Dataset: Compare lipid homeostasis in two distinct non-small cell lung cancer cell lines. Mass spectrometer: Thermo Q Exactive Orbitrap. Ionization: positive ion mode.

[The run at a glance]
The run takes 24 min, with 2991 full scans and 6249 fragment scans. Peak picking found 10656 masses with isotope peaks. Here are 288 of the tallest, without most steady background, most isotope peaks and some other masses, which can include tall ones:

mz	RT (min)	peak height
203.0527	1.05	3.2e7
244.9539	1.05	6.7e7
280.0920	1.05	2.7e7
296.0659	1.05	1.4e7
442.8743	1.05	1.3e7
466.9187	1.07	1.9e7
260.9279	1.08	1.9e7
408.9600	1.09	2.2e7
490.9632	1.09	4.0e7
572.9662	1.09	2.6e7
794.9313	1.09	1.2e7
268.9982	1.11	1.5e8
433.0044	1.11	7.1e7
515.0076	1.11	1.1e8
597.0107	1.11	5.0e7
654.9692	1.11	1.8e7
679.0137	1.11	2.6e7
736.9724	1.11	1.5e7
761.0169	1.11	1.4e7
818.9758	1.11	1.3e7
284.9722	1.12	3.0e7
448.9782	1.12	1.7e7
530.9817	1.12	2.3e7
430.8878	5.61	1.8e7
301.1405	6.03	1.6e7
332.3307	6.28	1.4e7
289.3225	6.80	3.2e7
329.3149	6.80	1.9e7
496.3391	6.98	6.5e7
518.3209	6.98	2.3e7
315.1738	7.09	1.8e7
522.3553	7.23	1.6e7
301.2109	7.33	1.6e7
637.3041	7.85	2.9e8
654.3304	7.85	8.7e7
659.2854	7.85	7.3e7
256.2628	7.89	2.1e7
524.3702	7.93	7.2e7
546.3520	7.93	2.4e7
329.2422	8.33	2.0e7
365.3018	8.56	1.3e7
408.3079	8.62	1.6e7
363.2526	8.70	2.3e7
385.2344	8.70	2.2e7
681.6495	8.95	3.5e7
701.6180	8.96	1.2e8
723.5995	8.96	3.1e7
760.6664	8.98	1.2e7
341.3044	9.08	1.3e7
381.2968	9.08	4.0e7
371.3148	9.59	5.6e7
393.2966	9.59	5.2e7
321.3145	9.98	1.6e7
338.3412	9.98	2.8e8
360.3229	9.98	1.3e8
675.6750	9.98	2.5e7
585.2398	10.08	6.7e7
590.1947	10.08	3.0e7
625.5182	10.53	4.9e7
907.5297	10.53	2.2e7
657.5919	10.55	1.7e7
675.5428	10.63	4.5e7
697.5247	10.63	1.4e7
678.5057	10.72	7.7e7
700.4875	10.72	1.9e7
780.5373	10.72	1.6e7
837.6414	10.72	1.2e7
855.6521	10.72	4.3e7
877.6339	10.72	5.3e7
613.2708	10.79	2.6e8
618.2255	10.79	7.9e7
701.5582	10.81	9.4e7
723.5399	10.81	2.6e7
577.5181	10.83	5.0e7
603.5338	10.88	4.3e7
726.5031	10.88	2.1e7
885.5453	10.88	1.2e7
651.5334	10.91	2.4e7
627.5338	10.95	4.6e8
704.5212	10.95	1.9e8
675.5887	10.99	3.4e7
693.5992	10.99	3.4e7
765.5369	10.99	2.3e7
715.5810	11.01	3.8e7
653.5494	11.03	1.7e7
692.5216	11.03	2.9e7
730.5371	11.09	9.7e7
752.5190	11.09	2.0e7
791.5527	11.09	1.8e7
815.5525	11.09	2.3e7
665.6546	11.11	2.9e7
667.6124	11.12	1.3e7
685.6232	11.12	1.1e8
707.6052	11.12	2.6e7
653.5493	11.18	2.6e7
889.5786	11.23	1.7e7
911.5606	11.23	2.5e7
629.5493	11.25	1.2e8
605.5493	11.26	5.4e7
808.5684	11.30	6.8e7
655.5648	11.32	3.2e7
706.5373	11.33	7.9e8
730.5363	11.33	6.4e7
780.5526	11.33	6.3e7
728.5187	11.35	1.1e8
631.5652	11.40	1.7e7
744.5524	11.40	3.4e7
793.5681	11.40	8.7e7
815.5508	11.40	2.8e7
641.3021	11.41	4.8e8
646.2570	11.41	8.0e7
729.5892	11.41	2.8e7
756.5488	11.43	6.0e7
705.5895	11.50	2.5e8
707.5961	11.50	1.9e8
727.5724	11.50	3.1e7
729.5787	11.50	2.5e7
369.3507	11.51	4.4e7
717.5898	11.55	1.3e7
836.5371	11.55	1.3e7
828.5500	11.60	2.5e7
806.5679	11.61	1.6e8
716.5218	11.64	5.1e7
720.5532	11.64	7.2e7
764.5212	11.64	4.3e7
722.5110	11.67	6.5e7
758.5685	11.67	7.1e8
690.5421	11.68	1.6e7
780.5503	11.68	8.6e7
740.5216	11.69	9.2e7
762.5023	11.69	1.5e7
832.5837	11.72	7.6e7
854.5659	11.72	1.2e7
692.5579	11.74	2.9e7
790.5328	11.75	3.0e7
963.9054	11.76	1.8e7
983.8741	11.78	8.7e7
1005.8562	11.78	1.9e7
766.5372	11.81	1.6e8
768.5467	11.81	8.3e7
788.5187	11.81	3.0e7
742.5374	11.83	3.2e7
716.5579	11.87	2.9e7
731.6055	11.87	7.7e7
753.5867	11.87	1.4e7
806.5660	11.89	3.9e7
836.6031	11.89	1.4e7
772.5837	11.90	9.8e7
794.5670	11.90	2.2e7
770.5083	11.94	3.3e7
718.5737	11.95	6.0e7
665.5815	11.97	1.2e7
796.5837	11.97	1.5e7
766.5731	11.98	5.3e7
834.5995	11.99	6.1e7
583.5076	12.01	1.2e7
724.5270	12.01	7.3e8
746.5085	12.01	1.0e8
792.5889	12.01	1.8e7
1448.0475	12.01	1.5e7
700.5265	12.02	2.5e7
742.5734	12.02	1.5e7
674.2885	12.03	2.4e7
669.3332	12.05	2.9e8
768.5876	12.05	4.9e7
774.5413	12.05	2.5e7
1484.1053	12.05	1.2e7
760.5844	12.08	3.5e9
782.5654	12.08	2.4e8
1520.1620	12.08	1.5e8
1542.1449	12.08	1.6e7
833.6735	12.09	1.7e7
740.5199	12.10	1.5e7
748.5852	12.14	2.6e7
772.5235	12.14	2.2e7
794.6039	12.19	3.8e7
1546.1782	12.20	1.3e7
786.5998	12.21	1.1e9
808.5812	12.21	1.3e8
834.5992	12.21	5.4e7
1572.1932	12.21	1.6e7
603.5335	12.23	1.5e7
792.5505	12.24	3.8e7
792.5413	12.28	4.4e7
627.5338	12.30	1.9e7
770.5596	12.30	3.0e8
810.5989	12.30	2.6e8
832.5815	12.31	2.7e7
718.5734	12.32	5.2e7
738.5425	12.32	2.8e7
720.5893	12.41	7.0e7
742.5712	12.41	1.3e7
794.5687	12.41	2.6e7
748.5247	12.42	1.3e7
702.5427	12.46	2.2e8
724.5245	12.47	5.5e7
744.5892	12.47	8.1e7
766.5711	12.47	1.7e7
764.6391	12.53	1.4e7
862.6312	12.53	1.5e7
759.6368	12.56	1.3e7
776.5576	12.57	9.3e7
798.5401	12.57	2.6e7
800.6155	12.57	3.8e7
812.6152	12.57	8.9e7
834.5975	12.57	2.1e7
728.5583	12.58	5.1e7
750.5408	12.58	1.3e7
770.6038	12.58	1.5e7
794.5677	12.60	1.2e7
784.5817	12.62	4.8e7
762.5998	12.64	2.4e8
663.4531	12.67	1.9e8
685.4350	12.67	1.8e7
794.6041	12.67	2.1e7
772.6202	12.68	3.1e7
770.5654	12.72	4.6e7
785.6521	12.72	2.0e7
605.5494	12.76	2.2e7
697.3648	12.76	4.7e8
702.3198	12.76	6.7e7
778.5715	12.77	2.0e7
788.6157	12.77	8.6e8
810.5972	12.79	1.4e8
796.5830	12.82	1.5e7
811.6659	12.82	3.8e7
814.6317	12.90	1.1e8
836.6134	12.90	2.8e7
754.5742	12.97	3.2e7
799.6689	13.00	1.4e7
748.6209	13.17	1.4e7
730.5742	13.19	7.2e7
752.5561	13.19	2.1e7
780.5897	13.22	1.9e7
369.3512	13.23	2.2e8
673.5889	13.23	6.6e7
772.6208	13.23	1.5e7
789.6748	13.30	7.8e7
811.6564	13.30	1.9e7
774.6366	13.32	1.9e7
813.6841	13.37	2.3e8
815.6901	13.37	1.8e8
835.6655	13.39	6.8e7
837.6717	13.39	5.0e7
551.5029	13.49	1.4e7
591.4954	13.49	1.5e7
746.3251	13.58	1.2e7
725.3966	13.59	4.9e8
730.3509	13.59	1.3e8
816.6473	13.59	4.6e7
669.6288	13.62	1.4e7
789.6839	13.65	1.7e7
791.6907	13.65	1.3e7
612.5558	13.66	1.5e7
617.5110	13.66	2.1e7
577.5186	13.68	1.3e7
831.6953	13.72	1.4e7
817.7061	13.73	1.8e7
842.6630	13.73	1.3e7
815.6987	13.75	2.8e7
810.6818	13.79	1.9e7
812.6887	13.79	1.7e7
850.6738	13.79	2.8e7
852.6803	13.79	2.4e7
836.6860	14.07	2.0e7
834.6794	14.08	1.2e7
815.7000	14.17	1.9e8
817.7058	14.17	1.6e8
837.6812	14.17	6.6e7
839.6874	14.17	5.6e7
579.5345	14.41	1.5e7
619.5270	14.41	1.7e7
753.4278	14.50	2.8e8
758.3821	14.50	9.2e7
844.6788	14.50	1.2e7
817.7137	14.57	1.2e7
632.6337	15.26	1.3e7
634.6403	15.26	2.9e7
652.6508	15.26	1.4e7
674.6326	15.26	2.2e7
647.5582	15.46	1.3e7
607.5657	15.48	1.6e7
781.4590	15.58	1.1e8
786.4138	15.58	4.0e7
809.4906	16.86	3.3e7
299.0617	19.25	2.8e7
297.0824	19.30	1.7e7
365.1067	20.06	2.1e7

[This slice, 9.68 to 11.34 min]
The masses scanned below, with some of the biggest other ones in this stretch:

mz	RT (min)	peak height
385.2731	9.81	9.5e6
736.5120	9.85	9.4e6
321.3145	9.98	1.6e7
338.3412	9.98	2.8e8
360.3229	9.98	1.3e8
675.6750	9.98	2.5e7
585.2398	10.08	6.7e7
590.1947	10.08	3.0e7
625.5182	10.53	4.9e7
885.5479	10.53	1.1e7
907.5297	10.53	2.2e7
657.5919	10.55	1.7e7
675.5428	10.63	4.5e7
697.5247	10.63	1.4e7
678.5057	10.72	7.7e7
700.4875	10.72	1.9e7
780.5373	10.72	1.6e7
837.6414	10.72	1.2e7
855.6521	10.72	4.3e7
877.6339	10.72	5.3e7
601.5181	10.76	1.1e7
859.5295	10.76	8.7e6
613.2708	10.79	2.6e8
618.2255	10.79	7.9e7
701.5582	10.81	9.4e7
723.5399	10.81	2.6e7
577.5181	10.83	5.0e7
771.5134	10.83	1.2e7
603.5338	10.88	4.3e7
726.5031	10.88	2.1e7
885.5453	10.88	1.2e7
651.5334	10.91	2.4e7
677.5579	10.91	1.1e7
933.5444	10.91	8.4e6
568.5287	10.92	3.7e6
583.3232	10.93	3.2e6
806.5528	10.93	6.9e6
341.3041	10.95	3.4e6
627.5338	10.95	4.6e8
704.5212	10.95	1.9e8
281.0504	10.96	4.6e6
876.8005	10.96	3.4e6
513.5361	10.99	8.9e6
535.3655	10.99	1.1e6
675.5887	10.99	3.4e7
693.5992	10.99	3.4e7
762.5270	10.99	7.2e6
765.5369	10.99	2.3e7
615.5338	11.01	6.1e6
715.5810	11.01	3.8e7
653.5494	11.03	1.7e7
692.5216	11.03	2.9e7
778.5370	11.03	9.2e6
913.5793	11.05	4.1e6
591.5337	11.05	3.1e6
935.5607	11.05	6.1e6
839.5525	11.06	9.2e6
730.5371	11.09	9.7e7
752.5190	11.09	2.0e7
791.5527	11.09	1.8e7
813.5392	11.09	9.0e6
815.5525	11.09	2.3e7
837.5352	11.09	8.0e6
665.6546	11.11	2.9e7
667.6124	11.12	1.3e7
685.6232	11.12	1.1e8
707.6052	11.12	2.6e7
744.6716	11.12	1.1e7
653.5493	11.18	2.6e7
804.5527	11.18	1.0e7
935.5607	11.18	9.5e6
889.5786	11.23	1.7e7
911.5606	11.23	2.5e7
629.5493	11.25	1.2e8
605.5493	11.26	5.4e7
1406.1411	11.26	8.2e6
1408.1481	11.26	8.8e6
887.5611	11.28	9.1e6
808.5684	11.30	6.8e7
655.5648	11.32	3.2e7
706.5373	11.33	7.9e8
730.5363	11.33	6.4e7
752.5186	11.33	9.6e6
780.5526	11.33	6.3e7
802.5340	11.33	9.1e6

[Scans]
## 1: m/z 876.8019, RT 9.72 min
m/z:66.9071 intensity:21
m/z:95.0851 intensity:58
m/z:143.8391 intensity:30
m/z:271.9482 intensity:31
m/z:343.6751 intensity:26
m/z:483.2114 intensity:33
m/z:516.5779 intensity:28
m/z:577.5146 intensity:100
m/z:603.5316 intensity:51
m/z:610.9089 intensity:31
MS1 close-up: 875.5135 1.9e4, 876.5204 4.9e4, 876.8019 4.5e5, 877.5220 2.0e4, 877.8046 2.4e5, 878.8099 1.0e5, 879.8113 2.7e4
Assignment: triacylglycerol; TG 52:2; C55H102O6; [M+NH4]+.
Peak formulas, by exact mass:
- 95.0851 C7H11+
- 603.5316 C39H71O4+

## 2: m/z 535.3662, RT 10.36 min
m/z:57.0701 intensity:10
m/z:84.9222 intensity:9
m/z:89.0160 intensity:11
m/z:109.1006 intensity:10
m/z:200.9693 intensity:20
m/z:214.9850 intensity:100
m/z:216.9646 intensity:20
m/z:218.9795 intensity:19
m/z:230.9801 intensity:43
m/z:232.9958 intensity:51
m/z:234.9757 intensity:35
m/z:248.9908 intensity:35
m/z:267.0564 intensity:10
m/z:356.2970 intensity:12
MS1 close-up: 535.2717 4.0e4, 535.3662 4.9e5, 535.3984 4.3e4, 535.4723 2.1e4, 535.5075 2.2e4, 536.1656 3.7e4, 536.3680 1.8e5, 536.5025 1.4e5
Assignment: By mass alone: 109.1006 C8H13+, 57.0701 C4H9+.

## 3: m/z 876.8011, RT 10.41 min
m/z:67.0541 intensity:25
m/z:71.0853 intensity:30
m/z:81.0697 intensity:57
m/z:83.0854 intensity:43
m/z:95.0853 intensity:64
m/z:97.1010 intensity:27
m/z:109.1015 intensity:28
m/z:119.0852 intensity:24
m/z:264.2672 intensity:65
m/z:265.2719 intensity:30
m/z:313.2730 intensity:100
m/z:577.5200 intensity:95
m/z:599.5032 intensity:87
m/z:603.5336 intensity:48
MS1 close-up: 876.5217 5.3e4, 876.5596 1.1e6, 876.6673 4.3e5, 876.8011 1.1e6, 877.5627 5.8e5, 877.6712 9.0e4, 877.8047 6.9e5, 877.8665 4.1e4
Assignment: Ion formula probably C55H106NO6+. The spectrum may be mixed.
Peak formulas, by exact mass:
- 67.0541 C5H7+
- 71.0853 C5H11+
- 81.0697 C6H9+
- 83.0854 C6H11+
- 95.0853 C7H11+
- 97.1010 C7H13+
- 109.1015 C8H13+
- 119.0852 C9H11+
- 264.2672 C18H34N+
- 313.2730 C19H37O3+
- 577.5200 C37H69O4+
- 603.5336 C39H71O4+

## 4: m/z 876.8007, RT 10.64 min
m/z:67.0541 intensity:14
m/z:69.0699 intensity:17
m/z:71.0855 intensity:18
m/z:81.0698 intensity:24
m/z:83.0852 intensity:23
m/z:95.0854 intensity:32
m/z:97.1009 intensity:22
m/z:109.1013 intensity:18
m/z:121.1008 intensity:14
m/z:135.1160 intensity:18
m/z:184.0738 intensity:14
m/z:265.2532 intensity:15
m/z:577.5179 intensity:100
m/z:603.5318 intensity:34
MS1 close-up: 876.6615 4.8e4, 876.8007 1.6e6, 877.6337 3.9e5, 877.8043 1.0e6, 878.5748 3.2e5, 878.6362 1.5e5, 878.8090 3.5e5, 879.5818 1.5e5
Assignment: Level 3: TG 52:2 | C55H102O6 | [M+NH4]+. Only the total of carbons and double bonds is known.
Peak formulas, by exact mass:
- 67.0541 C5H7+
- 69.0699 C5H9+
- 71.0855 C5H11+
- 81.0698 C6H9+
- 83.0852 C6H11+
- 95.0854 C7H11+
- 97.1009 C7H13+
- 109.1013 C8H13+
- 121.1008 C9H13+
- 135.1160 C10H15+
- 265.2532 C18H33O+
- 577.5179 C37H69O4+
- 603.5318 C39H71O4+

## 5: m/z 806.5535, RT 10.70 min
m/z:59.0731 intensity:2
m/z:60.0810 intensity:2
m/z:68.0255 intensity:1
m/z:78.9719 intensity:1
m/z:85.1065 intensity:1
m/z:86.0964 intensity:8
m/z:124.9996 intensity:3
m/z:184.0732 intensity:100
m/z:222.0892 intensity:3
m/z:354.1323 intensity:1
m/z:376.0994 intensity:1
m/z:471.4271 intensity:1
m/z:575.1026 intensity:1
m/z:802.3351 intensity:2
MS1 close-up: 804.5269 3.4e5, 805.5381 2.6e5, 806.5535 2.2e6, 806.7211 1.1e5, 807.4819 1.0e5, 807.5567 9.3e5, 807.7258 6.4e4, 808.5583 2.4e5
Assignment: The ion is C42H81NO11P+.
Peak formulas, by exact mass:
- 86.0964 C5H12N+
- 184.0732 C5H15NO4P+

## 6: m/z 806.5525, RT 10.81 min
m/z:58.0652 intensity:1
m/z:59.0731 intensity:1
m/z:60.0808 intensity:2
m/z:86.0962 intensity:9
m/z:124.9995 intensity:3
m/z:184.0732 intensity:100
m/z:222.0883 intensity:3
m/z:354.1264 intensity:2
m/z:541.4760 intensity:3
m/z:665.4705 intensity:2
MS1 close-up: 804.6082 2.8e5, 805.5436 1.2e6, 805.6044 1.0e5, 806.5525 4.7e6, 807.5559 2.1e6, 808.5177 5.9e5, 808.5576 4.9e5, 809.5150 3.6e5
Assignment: The ion is C42H81NO11P+.
Peak formulas, by exact mass:
- 86.0962 C5H12N+
- 184.0732 C5H15NO4P+

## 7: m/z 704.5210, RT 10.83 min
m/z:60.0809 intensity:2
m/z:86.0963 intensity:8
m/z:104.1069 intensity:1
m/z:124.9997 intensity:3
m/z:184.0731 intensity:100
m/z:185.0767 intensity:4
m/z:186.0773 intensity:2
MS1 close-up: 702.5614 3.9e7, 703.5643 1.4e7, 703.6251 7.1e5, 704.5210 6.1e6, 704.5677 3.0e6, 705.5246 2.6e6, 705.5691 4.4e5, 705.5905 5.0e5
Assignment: [M+H]+ of PC 30:1, C38H74NO8P (rule-based lipid annotation).
Peak formulas, by exact mass:
- 86.0963 C5H12N+
- 184.0731 C5H15NO4P+

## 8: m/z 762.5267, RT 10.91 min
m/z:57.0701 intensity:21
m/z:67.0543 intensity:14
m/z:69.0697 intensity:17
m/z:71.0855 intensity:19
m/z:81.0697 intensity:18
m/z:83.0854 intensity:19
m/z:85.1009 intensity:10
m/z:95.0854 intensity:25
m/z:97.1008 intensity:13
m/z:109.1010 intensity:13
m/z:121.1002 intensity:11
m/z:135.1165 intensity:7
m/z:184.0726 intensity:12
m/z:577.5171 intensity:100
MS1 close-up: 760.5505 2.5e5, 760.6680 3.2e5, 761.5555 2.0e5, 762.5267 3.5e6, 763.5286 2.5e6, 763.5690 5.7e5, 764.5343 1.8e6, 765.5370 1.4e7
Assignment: [M+H]+ of PS 34:1, C40H76NO10P (rule-based lipid annotation).
Peak formulas, by exact mass:
- 57.0701 C4H9+
- 67.0543 C5H7+
- 69.0697 C5H9+
- 71.0855 C5H11+
- 81.0697 C6H9+
- 83.0854 C6H11+
- 85.1009 C6H13+
- 95.0854 C7H11+
- 97.1008 C7H13+
- 109.1010 C8H13+
- 121.1002 C9H13+
- 135.1165 C10H15+
- 577.5171 C37H69O4+ (C3H8NO6P lost)

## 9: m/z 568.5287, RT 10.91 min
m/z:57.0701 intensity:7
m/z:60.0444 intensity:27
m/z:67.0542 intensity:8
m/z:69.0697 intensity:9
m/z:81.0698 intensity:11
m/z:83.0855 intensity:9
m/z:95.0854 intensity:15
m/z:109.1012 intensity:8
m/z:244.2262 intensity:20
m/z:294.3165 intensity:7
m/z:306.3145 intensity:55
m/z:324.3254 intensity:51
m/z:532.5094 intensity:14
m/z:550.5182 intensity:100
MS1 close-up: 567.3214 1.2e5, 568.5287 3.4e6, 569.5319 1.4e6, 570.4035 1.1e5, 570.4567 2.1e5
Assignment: [M+H]+ of Cer 35:1;O3, C35H69NO4.
Peak formulas, by exact mass:
- 57.0701 C4H9+
- 60.0444 C2H6NO+
- 67.0542 C5H7+
- 69.0697 C5H9+
- 81.0698 C6H9+
- 83.0855 C6H11+
- 95.0854 C7H11+
- 109.1012 C8H13+
- 244.2262 C14H30NO2+
- 306.3145 C21H40N+
- 324.3254 C21H42NO+
- 532.5094 C35H66NO2+ (2 H2O lost)
- 550.5182 C35H68NO3+ (H2O lost)

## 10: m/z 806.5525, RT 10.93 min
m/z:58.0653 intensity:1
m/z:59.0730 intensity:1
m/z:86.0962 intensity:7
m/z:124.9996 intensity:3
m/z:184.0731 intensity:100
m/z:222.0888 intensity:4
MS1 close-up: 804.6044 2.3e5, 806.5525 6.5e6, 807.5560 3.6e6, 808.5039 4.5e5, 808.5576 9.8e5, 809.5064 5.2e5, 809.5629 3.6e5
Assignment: The ion is C42H81NO11P+. Class: Glycerophospholipids.
Peak formulas, by exact mass:
- 86.0962 C5H12N+
- 184.0731 C5H15NO4P+
- 222.0888 C8H17NO4P+

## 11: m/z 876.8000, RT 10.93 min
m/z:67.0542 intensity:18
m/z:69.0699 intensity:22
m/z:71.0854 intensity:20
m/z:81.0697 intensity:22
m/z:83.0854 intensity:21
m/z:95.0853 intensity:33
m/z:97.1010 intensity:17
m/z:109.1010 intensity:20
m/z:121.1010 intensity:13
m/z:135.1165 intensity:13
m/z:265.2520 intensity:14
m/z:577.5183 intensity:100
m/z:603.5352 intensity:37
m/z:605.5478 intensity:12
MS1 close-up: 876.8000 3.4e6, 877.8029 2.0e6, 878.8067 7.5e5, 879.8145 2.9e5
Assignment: triacylglycerol; TG 52:2; C55H102O6; [M+NH4]+. Sum composition; the individual chains are not resolved.
Peak formulas, by exact mass:
- 67.0542 C5H7+
- 69.0699 C5H9+
- 71.0854 C5H11+
- 81.0697 C6H9+
- 83.0854 C6H11+
- 95.0853 C7H11+
- 97.1010 C7H13+
- 109.1010 C8H13+
- 121.1010 C9H13+
- 135.1165 C10H15+
- 265.2520 C18H33O+
- 577.5183 C37H69O4+
- 603.5352 C39H71O4+
- 605.5478 C39H73O4+

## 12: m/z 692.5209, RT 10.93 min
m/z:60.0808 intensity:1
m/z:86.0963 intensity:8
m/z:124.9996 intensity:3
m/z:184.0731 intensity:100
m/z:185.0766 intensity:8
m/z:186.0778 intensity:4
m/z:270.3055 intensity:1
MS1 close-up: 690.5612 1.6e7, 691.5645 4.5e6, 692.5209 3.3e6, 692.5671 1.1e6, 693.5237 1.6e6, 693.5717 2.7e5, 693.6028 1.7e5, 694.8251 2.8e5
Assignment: Level 3: PC 29:0 | C37H74NO8P | [M+H]+.
Peak formulas, by exact mass:
- 86.0963 C5H12N+
- 184.0731 C5H15NO4P+

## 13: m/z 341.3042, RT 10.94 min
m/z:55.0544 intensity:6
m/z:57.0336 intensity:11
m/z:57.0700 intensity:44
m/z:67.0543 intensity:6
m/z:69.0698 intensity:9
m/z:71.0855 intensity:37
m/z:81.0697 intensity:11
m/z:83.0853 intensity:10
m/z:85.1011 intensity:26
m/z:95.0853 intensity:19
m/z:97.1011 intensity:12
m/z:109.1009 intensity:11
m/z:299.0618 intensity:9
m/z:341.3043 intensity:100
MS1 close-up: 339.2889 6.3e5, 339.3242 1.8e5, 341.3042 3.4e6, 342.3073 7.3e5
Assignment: The ion is C21H41O3+. Possibly formed in the source.
Peak formulas, by exact mass:
- 55.0544 C4H7+
- 57.0336 C3H5O+
- 57.0700 C4H9+
- 67.0543 C5H7+
- 69.0698 C5H9+
- 71.0855 C5H11+
- 81.0697 C6H9+
- 83.0853 C6H11+
- 85.1011 C6H13+
- 95.0853 C7H11+
- 97.1011 C7H13+
- 109.1009 C8H13+
- 341.3043 C21H41O3+ (precursor)

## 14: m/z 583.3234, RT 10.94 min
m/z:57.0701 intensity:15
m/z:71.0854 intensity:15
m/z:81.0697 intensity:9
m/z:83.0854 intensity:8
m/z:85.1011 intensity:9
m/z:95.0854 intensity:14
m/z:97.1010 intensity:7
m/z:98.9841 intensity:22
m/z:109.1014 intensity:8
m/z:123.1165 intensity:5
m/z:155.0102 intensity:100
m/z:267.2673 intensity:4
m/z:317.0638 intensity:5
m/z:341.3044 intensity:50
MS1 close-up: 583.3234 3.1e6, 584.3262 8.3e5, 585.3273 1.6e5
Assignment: [M+H-H2O]+ of LPI 18:0, C27H53O12P.
Peak formulas, by exact mass:
- 57.0701 C4H9+
- 71.0854 C5H11+
- 81.0697 C6H9+
- 83.0854 C6H11+
- 85.1011 C6H13+
- 95.0854 C7H11+
- 97.1010 C7H13+
- 98.9841 H4O4P+
- 109.1014 C8H13+
- 123.1165 C9H15+
- 155.0102 C3H8O5P+
- 267.2673 C18H35O+
- 317.0638 C9H18O10P+
- 341.3044 C21H41O3+

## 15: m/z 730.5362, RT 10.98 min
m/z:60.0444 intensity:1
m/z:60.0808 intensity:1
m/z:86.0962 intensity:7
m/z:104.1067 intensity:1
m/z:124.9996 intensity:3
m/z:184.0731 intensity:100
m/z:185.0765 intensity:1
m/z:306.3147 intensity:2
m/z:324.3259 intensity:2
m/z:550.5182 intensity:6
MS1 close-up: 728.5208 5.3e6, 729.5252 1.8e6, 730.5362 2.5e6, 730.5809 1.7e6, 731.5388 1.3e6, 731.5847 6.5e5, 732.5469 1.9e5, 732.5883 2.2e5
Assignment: Level 3: PC 32:2 | C40H76NO8P | [M+H]+.
Peak formulas, by exact mass:
- 86.0962 C5H12N+
- 184.0731 C5H15NO4P+
- 550.5182 C35H68NO3+ (C5H9O5P lost)

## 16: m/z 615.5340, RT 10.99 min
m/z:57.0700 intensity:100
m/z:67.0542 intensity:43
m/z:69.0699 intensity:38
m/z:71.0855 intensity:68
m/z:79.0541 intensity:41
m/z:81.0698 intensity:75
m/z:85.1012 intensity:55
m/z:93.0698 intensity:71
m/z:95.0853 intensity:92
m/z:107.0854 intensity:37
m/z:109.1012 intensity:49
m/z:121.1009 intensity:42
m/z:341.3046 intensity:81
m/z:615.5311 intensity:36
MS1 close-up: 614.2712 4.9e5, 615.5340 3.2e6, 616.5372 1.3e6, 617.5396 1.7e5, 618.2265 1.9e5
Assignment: Level 4: C40H70O4 | [M+H]+.
Peak formulas, by exact mass:
- 57.0700 C4H9+
- 67.0542 C5H7+
- 69.0699 C5H9+
- 71.0855 C5H11+
- 79.0541 C6H7+
- 81.0698 C6H9+
- 85.1012 C6H13+
- 93.0698 C7H9+
- 95.0853 C7H11+
- 107.0854 C8H11+
- 109.1012 C8H13+
- 121.1009 C9H13+
- 341.3046 C21H41O3+
- 615.5311 C40H71O4+ (precursor)

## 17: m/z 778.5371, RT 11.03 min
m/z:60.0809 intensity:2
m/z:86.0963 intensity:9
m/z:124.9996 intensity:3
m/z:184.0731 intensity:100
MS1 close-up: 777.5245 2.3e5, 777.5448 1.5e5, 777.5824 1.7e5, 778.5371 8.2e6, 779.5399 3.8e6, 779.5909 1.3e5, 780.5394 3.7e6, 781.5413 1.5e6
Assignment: Ion C44H77NO8P+, likely [M+H]+ of C44H76NO8P; structure open.
Peak formulas, by exact mass:
- 86.0963 C5H12N+
- 184.0731 C5H15NO4P+

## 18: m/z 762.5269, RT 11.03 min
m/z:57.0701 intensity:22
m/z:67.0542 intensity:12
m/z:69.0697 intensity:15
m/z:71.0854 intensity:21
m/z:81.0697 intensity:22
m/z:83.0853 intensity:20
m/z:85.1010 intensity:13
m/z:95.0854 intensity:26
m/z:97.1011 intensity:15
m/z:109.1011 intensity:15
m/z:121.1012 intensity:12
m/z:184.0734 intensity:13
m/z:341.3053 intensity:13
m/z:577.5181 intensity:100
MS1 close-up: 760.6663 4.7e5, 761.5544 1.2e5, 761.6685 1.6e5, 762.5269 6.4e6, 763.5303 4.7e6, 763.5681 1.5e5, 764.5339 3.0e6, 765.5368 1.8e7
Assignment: PS 34:1, C40H76NO10P, [M+H]+; phosphatidylserine by its class-specific fragments. Only the total of carbons and double bonds is known.
Peak formulas, by exact mass:
- 57.0701 C4H9+
- 67.0542 C5H7+
- 69.0697 C5H9+
- 71.0854 C5H11+
- 81.0697 C6H9+
- 83.0853 C6H11+
- 85.1010 C6H13+
- 95.0854 C7H11+
- 97.1011 C7H13+
- 109.1011 C8H13+
- 121.1012 C9H13+
- 341.3053 C21H41O3+
- 577.5181 C37H69O4+ (C3H8NO6P lost)

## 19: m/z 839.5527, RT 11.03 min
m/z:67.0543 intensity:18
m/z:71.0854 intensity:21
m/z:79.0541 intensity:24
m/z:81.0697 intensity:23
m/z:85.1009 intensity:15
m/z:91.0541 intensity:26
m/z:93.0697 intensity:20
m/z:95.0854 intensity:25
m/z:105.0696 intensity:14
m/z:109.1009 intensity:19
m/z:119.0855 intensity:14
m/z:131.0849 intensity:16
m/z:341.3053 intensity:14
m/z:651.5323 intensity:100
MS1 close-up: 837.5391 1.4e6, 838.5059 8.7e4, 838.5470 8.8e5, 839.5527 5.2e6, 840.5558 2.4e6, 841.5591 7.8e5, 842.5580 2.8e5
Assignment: By mass alone: 131.0849 C10H11+, 119.0855 C9H11+, 109.1009 C8H13+, 105.0696 C8H9+, 95.0854 C7H11+, 93.0697 C7H9+, 91.0541 C7H7+, 85.1009 C6H13+, 81.0697 C6H9+, 79.0541 C6H7+, 71.0854 C5H11+, 67.0543 C5H7+.

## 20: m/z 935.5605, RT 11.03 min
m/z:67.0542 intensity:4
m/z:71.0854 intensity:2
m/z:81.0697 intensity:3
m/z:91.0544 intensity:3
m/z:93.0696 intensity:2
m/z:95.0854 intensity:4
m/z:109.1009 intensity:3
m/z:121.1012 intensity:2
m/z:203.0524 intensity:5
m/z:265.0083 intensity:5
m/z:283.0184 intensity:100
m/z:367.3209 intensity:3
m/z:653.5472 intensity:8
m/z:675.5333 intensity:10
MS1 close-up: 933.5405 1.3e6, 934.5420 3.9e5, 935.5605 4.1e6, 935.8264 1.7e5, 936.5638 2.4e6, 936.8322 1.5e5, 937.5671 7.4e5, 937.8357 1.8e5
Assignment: [M+Na]+ of PI 40:5, C49H85O13P.
Peak formulas, by exact mass:
- 95.0854 C7H11+
- 203.0524 C6H12NaO6+
- 265.0083 C6H11NaO8P+
- 283.0184 C6H13NaO9P+

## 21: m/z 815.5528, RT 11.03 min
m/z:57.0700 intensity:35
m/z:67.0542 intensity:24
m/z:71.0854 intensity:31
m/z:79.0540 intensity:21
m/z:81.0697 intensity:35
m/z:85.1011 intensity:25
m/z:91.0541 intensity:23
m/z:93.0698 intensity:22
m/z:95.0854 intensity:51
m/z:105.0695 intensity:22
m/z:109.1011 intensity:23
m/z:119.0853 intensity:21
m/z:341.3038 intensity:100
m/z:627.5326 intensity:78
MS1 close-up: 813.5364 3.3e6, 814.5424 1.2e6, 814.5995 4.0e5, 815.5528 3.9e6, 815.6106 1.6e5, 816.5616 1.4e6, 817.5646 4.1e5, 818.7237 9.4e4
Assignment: By mass alone: 119.0853 C9H11+, 109.1011 C8H13+, 105.0695 C8H9+, 95.0854 C7H11+, 93.0698 C7H9+, 91.0541 C7H7+, 85.1011 C6H13+, 81.0697 C6H9+, 79.0540 C6H7+, 71.0854 C5H11+, 67.0542 C5H7+, 57.0700 C4H9+.

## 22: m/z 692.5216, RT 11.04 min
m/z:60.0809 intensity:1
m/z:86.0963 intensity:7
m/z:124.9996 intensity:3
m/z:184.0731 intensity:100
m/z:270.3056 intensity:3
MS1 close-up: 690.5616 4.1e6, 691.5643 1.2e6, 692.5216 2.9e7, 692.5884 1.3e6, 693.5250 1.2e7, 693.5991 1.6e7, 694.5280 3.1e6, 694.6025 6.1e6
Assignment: [M+H]+ of PC 29:0, C37H74NO8P (rule-based lipid annotation).
Peak formulas, by exact mass:
- 86.0963 C5H12N+
- 184.0731 C5H15NO4P+

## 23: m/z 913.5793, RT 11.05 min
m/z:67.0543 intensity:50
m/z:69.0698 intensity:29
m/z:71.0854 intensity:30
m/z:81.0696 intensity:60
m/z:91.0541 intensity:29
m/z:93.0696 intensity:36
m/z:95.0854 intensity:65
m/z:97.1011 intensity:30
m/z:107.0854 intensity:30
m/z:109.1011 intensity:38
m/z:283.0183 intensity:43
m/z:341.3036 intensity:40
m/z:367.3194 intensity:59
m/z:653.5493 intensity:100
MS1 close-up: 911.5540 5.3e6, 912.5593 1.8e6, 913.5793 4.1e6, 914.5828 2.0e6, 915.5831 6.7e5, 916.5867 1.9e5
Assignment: [M+H]+ of PI 40:5, C49H85O13P. Another ion of the same compound would help confirm this.
Peak formulas, by exact mass:
- 67.0543 C5H7+
- 69.0698 C5H9+
- 71.0854 C5H11+
- 81.0696 C6H9+
- 91.0541 C7H7+
- 93.0696 C7H9+
- 95.0854 C7H11+
- 97.1011 C7H13+
- 107.0854 C8H11+
- 109.1011 C8H13+
- 341.3036 C21H41O3+
- 367.3194 C23H43O3+

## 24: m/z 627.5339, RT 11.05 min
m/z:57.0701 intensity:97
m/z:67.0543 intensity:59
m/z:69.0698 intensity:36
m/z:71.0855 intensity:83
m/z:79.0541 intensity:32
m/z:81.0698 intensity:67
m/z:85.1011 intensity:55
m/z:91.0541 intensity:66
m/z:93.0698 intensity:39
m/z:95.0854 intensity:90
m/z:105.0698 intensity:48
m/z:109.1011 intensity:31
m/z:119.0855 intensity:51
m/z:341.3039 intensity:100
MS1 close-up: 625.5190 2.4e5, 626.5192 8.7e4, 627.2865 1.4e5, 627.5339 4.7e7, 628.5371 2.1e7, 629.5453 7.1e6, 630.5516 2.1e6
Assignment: Ion formula probably C41H71O4+.
Peak formulas, by exact mass:
- 57.0701 C4H9+
- 67.0543 C5H7+
- 69.0698 C5H9+
- 71.0855 C5H11+
- 79.0541 C6H7+
- 81.0698 C6H9+
- 85.1011 C6H13+
- 91.0541 C7H7+
- 93.0698 C7H9+
- 95.0854 C7H11+
- 105.0698 C8H9+
- 109.1011 C8H13+
- 119.0855 C9H11+
- 341.3039 C21H41O3+

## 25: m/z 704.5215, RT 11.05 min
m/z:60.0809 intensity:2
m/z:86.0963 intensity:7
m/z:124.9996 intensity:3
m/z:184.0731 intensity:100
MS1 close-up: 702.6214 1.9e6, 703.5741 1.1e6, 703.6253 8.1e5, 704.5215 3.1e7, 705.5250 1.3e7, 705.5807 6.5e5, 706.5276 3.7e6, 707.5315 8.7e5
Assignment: [M+H]+ of PC 30:1, C38H74NO8P.
Peak formulas, by exact mass:
- 86.0963 C5H12N+
- 184.0731 C5H15NO4P+

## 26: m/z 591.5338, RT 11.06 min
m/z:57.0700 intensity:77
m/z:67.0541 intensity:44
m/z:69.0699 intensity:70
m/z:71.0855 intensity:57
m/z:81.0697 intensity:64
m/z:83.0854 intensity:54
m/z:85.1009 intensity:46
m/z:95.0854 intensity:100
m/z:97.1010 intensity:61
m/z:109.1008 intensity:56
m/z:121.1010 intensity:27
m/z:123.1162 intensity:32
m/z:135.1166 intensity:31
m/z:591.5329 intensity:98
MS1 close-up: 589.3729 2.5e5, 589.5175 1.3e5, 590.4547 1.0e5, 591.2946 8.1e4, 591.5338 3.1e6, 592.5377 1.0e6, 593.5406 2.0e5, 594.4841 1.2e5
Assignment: Ion C38H71O4+, likely [M+H-H2O]+ of C38H72O5; structure open.
Peak formulas, by exact mass:
- 57.0700 C4H9+
- 67.0541 C5H7+
- 69.0699 C5H9+
- 71.0855 C5H11+
- 81.0697 C6H9+
- 83.0854 C6H11+
- 85.1009 C6H13+
- 95.0854 C7H11+
- 97.1010 C7H13+
- 109.1008 C8H13+
- 121.1010 C9H13+
- 123.1162 C9H15+
- 135.1166 C10H15+
- 591.5329 C38H71O4+ (precursor)

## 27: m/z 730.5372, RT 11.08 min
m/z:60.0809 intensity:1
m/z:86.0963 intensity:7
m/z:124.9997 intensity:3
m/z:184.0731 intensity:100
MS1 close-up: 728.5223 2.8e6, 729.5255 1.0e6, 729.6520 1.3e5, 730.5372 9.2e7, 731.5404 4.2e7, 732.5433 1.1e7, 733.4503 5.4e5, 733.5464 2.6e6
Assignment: The ion is C40H77NO8P+.
Peak formulas, by exact mass:
- 86.0963 C5H12N+
- 184.0731 C5H15NO4P+

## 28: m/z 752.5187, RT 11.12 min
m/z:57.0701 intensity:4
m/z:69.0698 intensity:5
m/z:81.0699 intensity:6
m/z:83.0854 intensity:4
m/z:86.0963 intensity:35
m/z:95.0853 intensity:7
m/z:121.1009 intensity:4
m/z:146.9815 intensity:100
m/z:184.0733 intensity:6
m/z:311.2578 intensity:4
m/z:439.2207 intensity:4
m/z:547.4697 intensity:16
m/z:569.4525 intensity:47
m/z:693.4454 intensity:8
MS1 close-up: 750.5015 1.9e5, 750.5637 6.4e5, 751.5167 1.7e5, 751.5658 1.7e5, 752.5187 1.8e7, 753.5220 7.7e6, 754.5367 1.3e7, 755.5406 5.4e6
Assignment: Comes out with scan 15, and together they fit one molecule, C40H76NO8P, as [M+H]+ there and [M+Na]+ here. So this ion is probably C40H76NNaO8P+.
Peak formulas, by exact mass:
- 57.0701 C4H9+
- 69.0698 C5H9+
- 81.0699 C6H9+
- 83.0854 C6H11+
- 86.0963 C5H12N+
- 95.0853 C7H11+
- 146.9815 C2H5NaO4P+
- 311.2578 C19H35O3+
- 439.2207 C21H37NaO6P+
- 693.4454 C37H67NaO8P+ (C3H9N lost)

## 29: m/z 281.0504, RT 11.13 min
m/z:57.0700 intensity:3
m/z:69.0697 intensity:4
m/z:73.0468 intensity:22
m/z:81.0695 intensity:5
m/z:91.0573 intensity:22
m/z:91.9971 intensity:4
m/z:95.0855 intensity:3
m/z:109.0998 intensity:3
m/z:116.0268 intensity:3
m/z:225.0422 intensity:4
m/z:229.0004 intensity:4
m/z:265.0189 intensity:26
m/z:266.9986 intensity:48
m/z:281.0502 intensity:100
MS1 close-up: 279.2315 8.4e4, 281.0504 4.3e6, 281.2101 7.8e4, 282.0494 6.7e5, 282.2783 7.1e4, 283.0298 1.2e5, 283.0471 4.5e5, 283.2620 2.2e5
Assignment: Reads as siloxane background ion.

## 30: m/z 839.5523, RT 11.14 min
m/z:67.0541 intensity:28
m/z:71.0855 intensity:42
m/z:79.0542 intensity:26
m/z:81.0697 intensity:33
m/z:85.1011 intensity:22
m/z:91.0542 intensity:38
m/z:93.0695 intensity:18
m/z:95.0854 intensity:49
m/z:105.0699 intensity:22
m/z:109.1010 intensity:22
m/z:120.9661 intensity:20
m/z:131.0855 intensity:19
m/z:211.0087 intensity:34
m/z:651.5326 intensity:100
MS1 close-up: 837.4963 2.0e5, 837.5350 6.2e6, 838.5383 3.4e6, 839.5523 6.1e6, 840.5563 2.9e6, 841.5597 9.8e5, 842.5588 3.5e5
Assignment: By mass alone: 131.0855 C10H11+, 109.1010 C8H13+, 105.0699 C8H9+, 95.0854 C7H11+, 93.0695 C7H9+, 91.0542 C7H7+, 85.1011 C6H13+, 81.0697 C6H9+, 79.0542 C6H7+, 71.0855 C5H11+, 67.0541 C5H7+.

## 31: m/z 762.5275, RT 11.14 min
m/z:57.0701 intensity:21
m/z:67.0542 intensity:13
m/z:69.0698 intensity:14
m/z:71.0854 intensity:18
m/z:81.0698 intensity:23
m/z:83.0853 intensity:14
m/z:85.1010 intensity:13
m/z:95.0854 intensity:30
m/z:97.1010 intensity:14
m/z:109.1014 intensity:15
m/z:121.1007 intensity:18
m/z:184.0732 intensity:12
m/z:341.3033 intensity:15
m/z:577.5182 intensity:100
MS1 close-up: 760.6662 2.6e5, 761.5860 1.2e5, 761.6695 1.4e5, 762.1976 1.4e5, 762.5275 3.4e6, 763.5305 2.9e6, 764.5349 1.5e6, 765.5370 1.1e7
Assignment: phosphatidylserine; PS 34:1; C40H76NO10P; [M+H]+.
Peak formulas, by exact mass:
- 57.0701 C4H9+
- 67.0542 C5H7+
- 69.0698 C5H9+
- 71.0854 C5H11+
- 81.0698 C6H9+
- 83.0853 C6H11+
- 85.1010 C6H13+
- 95.0854 C7H11+
- 97.1010 C7H13+
- 109.1014 C8H13+
- 121.1007 C9H13+
- 341.3033 C21H41O3+
- 577.5182 C37H69O4+ (C3H8NO6P lost)

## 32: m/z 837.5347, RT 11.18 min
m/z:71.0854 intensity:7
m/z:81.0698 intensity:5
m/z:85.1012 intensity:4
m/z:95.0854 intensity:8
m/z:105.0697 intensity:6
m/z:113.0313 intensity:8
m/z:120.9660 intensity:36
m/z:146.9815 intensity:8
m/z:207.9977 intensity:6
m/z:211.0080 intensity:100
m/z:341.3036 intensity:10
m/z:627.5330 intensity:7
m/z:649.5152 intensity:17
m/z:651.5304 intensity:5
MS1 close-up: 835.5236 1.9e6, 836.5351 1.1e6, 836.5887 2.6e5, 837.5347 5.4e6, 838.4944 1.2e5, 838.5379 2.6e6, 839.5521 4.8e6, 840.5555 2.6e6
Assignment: By mass alone: 105.0697 C8H9+, 95.0854 C7H11+, 81.0698 C6H9+, 71.0854 C5H11+.

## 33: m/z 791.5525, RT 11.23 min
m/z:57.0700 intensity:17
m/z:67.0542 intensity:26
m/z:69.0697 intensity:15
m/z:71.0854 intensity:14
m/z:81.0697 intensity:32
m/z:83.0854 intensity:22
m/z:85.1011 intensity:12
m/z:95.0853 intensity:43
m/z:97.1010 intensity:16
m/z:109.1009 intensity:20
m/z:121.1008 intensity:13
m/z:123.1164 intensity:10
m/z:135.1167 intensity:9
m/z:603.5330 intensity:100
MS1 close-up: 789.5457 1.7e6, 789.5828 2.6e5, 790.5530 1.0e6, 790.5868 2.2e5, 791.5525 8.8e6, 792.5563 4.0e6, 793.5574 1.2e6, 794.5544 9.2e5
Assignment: By mass alone: 135.1167 C10H15+, 123.1164 C9H15+, 121.1008 C9H13+, 109.1009 C8H13+, 97.1010 C7H13+, 95.0853 C7H11+, 85.1011 C6H13+, 83.0854 C6H11+, 81.0697 C6H9+, 71.0854 C5H11+, 69.0697 C5H9+, 67.0542 C5H7+, 57.0700 C4H9+.

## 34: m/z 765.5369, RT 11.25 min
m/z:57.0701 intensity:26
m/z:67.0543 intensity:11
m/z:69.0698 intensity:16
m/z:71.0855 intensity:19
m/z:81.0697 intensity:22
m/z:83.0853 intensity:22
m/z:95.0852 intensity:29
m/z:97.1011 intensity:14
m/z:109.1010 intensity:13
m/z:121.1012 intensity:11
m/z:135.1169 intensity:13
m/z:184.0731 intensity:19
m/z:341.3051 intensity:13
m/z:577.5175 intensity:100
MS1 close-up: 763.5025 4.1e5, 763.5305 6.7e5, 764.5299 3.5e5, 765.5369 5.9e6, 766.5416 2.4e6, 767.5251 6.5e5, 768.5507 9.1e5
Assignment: By mass alone: 135.1169 C10H15+, 121.1012 C9H13+, 109.1010 C8H13+, 97.1011 C7H13+, 95.0852 C7H11+, 83.0853 C6H11+, 81.0697 C6H9+, 71.0855 C5H11+, 69.0698 C5H9+, 67.0543 C5H7+, 57.0701 C4H9+.

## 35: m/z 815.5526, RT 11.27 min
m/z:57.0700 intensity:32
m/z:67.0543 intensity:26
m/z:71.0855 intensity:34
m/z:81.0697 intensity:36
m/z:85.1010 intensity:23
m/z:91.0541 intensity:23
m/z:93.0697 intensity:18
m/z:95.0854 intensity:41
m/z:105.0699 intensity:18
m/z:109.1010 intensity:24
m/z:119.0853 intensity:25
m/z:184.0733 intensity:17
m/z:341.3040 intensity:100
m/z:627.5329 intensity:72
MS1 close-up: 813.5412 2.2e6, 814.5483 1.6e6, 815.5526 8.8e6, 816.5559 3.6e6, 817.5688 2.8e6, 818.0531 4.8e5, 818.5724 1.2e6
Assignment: By mass alone: 119.0853 C9H11+, 109.1010 C8H13+, 105.0699 C8H9+, 95.0854 C7H11+, 93.0697 C7H9+, 91.0541 C7H7+, 85.1010 C6H13+, 81.0697 C6H9+, 71.0855 C5H11+, 67.0543 C5H7+, 57.0700 C4H9+.

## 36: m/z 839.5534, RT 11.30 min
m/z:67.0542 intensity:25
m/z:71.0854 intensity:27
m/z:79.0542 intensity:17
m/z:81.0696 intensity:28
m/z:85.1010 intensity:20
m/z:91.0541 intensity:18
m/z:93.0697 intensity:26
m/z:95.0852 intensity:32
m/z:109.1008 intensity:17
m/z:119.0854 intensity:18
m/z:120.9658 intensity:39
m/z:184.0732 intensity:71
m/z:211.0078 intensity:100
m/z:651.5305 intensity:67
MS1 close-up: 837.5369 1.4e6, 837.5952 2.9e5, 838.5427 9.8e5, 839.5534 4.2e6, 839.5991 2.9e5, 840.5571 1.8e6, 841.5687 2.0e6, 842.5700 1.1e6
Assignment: By mass alone: 119.0854 C9H11+, 109.1008 C8H13+, 95.0852 C7H11+, 93.0697 C7H9+, 91.0541 C7H7+, 85.1010 C6H13+, 81.0696 C6H9+, 79.0542 C6H7+, 71.0854 C5H11+, 67.0542 C5H7+.

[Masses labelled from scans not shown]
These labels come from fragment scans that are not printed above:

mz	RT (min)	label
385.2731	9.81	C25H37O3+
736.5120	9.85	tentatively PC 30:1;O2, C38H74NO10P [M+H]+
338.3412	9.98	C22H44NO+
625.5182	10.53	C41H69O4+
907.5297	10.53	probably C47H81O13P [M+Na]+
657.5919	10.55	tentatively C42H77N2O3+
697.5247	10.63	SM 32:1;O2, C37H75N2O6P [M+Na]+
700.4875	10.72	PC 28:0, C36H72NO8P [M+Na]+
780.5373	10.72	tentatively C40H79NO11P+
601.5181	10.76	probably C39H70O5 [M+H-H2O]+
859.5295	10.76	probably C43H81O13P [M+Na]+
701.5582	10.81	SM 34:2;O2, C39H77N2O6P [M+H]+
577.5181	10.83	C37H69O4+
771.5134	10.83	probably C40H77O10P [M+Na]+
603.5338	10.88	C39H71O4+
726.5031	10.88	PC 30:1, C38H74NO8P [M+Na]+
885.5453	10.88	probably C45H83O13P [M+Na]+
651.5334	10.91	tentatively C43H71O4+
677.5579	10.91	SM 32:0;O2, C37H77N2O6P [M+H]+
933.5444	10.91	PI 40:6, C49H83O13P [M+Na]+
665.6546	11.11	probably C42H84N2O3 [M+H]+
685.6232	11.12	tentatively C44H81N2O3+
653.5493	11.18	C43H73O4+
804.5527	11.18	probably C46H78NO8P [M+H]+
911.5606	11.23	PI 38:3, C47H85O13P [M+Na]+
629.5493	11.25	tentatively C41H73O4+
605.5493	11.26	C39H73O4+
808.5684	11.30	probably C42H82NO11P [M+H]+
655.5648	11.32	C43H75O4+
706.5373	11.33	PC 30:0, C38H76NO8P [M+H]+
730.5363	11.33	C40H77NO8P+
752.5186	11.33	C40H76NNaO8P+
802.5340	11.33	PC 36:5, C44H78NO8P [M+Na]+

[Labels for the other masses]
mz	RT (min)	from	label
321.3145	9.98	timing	probably [M+H-NH3]+ of the molecule that gives 338.3412 (C22H43NO)
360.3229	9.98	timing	probably [M+Na]+ of the molecule that gives 338.3412 (C22H43NO)
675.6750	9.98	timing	probably [2M+H]+ of the molecule that gives 338.3412 (C22H43NO)
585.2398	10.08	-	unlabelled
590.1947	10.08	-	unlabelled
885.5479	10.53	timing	probably [M+H]+ of the molecule that gives 907.5297 (C47H81O13P)
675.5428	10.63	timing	probably [M+H]+ of the molecule that gives 697.5247 (SM 32:1;O2)
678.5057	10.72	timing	probably [M+H]+ of the molecule that gives 700.4875 (PC 28:0)
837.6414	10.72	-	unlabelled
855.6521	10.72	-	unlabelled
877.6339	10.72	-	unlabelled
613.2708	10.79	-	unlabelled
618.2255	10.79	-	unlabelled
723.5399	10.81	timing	probably [M+Na]+ of the molecule that gives 701.5582 (SM 34:2;O2)
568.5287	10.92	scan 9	Cer 35:1;O3, C35H69NO4 [M+H]+
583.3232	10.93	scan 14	LPI 18:0, C27H53O12P [M+H-H2O]+
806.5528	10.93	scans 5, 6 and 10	C42H81NO11P+
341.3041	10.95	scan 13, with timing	C21H41O3+, probably an in-source fragment of the molecule that gives 583.3232 (LPI 18:0)
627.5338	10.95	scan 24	tentatively C41H71O4+
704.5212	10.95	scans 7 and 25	PC 30:1, C38H74NO8P [M+H]+
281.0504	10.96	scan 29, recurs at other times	probably a siloxane background ion (perhaps background, or a peak's tail)
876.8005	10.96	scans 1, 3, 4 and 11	TG 52:2, C55H102O6 [M+NH4]+
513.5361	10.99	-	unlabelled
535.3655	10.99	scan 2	unlabelled
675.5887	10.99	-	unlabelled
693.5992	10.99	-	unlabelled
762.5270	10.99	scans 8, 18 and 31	PS 34:1, C40H76NO10P [M+H]+
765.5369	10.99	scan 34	unlabelled
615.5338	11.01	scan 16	probably C40H70O4 [M+H]+
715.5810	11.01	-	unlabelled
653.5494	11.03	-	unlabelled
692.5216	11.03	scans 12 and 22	PC 29:0, C37H74NO8P [M+H]+
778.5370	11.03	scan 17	probably C44H76NO8P [M+H]+
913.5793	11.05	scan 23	likely PI 40:5, C49H85O13P [M+H]+
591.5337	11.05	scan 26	probably C38H72O5 [M+H-H2O]+
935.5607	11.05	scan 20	PI 40:5, C49H85O13P [M+Na]+
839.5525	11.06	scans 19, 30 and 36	unlabelled
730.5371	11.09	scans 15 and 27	PC 32:2, C40H76NO8P [M+H]+
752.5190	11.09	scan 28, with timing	probably [M+Na]+ of the molecule that gives 730.5371 (PC 32:2)
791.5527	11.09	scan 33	unlabelled
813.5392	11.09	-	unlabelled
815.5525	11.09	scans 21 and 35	unlabelled
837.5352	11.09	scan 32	unlabelled
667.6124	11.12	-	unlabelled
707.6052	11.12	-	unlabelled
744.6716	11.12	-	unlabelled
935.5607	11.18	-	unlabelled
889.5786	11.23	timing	probably [M+H]+ of the molecule that gives 911.5606 (PI 38:3)
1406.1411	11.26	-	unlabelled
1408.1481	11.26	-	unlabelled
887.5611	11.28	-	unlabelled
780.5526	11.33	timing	probably [M+H]+ of the molecule that gives 802.5340 (PC 36:5)

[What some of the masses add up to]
- At 9.98 min, 4 masses probably come from one molecule, C22H43NO: 338.3412 [M+H]+, 360.3229 [M+Na]+, 675.6750 [2M+H]+ and 321.3145 [M+H-NH3]+.
- At 10.53 min, 2 masses probably come from one molecule, C47H81O13P: 907.5297 [M+Na]+ and 885.5479 [M+H]+.
- At 10.63 min, 2 masses probably come from one molecule, SM 32:1;O2 (C37H75N2O6P): 697.5247 [M+Na]+ and 675.5428 [M+H]+.
- At 10.72 min, 2 masses probably come from one molecule, PC 28:0 (C36H72NO8P): 700.4875 [M+Na]+ and 678.5057 [M+H]+.
- At 10.81 min, 2 masses probably come from one molecule, SM 34:2;O2 (C39H77N2O6P): 701.5582 [M+H]+ and 723.5399 [M+Na]+.
- At 10.93 min, 2 masses probably come from one molecule, LPI 18:0 (C27H53O12P): 583.3232 [M+H-H2O]+ and 341.3041 fragment.
- At 11.09 min, 2 masses probably come from one molecule, PC 32:2 (C40H76NO8P): 730.5371 [M+H]+ and 752.5190 [M+Na]+.
- At 11.23 min, 2 masses probably come from one molecule, PI 38:3 (C47H85O13P): 911.5606 [M+Na]+ and 889.5786 [M+H]+.
- At 11.33 min, 2 masses probably come from one molecule, PC 36:5 (C44H78NO8P): 802.5340 [M+Na]+ and 780.5526 [M+H]+.